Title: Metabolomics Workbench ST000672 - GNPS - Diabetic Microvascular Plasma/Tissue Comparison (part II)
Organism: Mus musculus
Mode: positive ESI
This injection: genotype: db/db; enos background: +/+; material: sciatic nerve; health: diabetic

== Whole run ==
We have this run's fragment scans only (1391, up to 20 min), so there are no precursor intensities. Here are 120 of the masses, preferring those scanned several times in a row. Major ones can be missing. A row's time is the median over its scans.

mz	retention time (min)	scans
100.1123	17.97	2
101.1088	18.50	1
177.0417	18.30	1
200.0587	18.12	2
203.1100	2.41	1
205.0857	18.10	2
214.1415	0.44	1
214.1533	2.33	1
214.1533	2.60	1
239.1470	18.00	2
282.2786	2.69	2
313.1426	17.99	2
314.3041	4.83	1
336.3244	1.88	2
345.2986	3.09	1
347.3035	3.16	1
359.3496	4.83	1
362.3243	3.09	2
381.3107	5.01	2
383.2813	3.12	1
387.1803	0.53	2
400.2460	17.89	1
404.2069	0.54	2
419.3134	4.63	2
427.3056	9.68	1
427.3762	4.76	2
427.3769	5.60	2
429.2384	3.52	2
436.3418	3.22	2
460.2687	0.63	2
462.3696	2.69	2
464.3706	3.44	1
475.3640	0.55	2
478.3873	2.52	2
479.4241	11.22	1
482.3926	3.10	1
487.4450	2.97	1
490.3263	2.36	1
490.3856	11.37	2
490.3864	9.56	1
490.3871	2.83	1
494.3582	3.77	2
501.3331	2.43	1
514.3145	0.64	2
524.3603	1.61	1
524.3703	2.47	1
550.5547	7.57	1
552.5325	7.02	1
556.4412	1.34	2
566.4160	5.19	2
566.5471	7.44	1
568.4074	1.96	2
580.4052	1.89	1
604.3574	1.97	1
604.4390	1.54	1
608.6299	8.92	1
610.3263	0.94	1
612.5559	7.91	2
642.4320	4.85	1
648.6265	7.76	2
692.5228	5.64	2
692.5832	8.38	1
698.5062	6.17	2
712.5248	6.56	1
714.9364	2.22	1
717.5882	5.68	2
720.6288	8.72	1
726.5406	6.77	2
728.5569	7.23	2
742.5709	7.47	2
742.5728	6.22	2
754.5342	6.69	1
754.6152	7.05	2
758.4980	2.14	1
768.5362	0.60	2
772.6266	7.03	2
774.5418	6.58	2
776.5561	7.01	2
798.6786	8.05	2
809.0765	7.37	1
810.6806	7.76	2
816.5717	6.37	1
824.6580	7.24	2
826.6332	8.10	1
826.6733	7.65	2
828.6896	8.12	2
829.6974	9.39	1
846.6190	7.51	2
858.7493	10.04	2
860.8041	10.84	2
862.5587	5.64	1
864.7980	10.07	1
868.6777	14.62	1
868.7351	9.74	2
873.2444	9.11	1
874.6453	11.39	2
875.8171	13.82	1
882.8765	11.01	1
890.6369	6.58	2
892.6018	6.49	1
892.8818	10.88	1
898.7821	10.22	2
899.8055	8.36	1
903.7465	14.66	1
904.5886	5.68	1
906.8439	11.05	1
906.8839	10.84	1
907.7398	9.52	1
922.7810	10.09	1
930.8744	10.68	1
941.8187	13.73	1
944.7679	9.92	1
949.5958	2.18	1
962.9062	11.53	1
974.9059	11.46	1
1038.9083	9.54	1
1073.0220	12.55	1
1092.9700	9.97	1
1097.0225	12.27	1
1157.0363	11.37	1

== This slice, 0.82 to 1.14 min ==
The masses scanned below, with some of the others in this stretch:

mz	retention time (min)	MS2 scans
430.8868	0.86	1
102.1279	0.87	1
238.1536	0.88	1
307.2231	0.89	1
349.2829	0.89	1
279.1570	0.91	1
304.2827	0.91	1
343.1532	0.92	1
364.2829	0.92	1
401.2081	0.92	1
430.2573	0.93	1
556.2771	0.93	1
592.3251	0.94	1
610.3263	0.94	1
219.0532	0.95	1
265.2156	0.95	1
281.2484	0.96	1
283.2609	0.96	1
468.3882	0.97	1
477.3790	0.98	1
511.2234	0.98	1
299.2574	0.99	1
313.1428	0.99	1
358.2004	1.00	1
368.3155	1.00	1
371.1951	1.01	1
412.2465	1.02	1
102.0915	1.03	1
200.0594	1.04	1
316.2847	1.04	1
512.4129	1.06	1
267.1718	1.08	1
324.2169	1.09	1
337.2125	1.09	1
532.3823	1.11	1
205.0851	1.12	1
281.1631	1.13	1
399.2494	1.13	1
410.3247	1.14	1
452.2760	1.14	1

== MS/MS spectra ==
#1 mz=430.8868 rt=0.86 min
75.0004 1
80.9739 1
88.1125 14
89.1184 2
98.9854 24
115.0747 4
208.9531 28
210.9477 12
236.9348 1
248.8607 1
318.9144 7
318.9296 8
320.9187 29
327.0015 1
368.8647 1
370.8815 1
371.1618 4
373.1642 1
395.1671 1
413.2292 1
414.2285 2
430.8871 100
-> Reads as inorganic or metal-containing ion.

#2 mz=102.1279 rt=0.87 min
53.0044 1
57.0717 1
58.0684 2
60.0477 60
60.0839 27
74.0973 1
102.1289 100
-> Ion formula probably C6H16N+.

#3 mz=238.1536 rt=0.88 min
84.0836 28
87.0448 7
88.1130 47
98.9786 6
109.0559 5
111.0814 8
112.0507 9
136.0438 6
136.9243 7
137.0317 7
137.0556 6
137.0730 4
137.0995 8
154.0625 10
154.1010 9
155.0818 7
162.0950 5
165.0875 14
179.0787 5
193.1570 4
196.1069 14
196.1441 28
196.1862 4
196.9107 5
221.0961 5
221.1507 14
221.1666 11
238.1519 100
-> Losses from the precursor: C2H2O to 196.1441, C3H6 to 196.1069. Low-mass fragments fit 111.0814 C7H11O+, 88.1130 C5H14N+, 87.0448 C4H7O2+. No formula scored well. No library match.

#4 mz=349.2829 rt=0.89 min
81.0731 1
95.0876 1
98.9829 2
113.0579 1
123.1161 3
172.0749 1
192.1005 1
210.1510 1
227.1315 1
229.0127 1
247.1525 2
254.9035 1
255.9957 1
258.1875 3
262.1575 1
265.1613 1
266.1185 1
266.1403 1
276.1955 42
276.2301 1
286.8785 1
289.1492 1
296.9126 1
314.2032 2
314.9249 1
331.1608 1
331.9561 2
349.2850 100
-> Likely formula C21H36N2O2 ([M+H]+, ion C21H37N2O2+). A better scan would help confirm this.
Fragment ions: m/z 349.2850 precursor; m/z 276.1955 C17H26NO2+; m/z 123.1161 C9H15+

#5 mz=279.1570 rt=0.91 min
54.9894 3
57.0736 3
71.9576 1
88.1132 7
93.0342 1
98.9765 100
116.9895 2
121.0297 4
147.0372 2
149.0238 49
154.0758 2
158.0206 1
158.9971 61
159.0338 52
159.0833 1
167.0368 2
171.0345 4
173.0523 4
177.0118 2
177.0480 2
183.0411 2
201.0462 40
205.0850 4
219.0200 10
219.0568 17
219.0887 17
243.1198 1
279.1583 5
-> Reads as calcium adduct ion (CaC10H27N2O4+).

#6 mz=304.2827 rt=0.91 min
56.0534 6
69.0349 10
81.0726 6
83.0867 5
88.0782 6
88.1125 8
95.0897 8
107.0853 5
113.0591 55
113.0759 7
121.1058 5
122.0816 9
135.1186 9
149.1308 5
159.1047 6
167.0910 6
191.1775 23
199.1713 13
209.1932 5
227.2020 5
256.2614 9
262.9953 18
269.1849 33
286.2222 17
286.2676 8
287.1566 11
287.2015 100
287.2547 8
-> Low-mass fragments fit 88.1125 C5H14N+. No formula scored well. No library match.

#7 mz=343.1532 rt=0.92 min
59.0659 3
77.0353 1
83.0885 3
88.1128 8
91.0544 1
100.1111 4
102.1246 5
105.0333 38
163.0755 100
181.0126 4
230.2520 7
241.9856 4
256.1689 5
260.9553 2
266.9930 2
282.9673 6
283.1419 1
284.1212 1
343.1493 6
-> Likely Di(propylene glycol) dibenzoate, CC(COCC(C)OC(=O)c1ccccc1)OC(=O)c1ccccc1 or a close isomer (C20H22O5, [M+H]+). A better scan would help confirm this.
Fragment ions: m/z 163.0755 C10H11O2+; m/z 105.0333 C7H5O+
Structure candidates for C20H22O5 [M+H]+, most likely first: Di(propylene glycol) dibenzoate, CC(COCC(C)OC(=O)c1ccccc1)OC(=O)c1ccccc1, p=0.47; 3-(3-benzoyloxypropoxy)propyl benzoate, O=C(OCCCOCCCOC(=O)c1ccccc1)c1ccccc1, p=0.07; 2-(2-benzoyloxypropoxy)propyl benzoate, CC(COC(=O)c1ccccc1)OCC(C)OC(=O)c1ccccc1, p=0.07; other, p=0.39

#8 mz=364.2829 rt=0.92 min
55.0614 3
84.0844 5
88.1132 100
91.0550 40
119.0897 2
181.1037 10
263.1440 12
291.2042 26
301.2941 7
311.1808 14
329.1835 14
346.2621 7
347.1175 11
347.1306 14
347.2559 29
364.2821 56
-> Composition C22H38NO3+; not identified further.
Fragment ions: m/z 364.2821 precursor; m/z 91.0550 C7H7+; m/z 88.1132 C5H14N+

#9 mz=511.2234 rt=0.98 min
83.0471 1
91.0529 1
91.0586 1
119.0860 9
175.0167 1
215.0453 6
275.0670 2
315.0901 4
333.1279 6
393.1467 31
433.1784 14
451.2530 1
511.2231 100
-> Losses from the precursor: C6H6 to 433.1784. Low-mass fragments fit 119.0860 C9H11+. No formula scored well. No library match.

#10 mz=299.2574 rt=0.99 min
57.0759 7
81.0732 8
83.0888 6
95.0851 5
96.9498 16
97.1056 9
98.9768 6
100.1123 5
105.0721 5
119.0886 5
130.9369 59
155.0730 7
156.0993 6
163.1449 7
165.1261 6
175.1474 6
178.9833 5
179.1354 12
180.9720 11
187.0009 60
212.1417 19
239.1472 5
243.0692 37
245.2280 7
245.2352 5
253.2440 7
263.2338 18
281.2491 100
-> Composition C18H35O3+; not identified further. A better scan would help confirm this.

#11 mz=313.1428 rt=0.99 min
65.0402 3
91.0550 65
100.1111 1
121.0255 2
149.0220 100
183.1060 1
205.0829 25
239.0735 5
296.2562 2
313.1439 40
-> Composition C19H21O4+; not identified further. A better scan would help confirm this.

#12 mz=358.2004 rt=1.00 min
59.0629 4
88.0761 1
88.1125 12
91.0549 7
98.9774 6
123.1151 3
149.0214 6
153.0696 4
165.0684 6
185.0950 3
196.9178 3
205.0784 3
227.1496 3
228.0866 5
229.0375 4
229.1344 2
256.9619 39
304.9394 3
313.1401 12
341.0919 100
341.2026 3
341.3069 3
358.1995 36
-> Low-mass fragments fit 91.0549 C7H7+, 88.1125 C5H14N+. No formula scored well. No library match.

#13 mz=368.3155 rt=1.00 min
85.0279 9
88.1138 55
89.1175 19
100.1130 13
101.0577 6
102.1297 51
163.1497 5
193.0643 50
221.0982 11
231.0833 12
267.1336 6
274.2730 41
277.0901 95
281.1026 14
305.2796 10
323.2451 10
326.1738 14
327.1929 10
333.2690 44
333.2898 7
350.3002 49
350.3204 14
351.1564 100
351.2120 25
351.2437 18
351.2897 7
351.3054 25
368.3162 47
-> Ion formula probably C22H42NO3+.

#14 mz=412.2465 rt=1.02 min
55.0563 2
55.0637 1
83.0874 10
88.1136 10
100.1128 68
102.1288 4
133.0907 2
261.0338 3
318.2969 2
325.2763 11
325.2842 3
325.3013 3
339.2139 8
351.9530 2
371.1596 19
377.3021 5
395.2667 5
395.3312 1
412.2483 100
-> Low-mass fragments fit 102.1288 C6H16N+, 100.1128 C6H14N+. No formula scored well. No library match.

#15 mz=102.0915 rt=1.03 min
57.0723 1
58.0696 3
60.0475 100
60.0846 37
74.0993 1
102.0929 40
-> Ion formula probably C5H12NO+.

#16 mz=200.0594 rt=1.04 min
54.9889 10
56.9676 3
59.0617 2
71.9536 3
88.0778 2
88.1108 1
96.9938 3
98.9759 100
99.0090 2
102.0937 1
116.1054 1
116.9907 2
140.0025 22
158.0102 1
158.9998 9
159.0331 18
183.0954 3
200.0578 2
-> Reads as calcium adduct ion (CaC7H14NO3+).

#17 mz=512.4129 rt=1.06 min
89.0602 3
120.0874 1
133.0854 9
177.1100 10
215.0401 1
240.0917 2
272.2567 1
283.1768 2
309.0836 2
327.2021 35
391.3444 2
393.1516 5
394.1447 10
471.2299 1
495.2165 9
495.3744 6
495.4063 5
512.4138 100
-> Likely formula C26H54O8 ([M+NH4]+, ion C26H58NO8+).

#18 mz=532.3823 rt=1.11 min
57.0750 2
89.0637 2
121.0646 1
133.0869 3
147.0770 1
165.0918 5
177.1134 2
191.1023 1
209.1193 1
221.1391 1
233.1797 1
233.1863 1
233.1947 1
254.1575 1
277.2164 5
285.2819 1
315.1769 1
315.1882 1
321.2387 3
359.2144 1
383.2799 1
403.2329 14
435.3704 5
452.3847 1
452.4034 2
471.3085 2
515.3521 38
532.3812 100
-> Composition C28H54NO8+; not identified further. A better scan would help confirm this.

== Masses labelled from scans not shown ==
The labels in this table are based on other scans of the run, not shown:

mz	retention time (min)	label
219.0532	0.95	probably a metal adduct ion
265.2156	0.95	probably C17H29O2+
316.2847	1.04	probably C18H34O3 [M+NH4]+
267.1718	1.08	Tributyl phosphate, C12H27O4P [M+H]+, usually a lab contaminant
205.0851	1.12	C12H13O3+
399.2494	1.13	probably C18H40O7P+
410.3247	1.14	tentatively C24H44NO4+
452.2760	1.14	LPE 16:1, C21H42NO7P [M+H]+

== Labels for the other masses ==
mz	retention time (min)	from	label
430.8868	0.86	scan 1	probably an inorganic or metal-containing ion
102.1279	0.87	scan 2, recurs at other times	tentatively C6H16N+ (perhaps background, or a peak's tail)
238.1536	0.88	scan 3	no label
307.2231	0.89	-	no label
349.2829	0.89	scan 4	probably C21H36N2O2 [M+H]+
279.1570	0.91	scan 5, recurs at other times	probably a calcium adduct ion (perhaps background, or a peak's tail)
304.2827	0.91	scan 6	no label
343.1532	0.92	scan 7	likely Di(propylene glycol) dibenzoate or an isomer, C20H22O5 [M+H]+, usually a lab contaminant
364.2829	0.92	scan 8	C22H38NO3+
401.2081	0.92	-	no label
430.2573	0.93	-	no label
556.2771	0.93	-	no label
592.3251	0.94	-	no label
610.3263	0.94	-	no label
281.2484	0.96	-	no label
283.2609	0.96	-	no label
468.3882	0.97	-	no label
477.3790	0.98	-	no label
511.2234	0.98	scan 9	no label
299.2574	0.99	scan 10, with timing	probably [M+H]+ of the molecule that gives 316.2847 (C18H34O3)
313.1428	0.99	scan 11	probably C19H21O4+
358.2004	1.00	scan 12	no label
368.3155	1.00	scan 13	tentatively C22H42NO3+
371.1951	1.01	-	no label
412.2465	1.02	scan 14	no label
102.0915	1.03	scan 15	tentatively C5H12NO+
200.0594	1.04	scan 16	probably a calcium adduct ion
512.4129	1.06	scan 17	probably C26H54O8 [M+NH4]+
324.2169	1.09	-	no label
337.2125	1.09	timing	probably [M+K]+ of the molecule that gives 316.2847 (C18H34O3)
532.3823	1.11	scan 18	probably C28H54NO8+
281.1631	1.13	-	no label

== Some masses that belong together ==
- At 1.04 min, 3 masses probably come from one molecule, C18H34O3: 316.2847 [M+NH4]+, 299.2574 [M+H]+ and 337.2125 [M+K]+.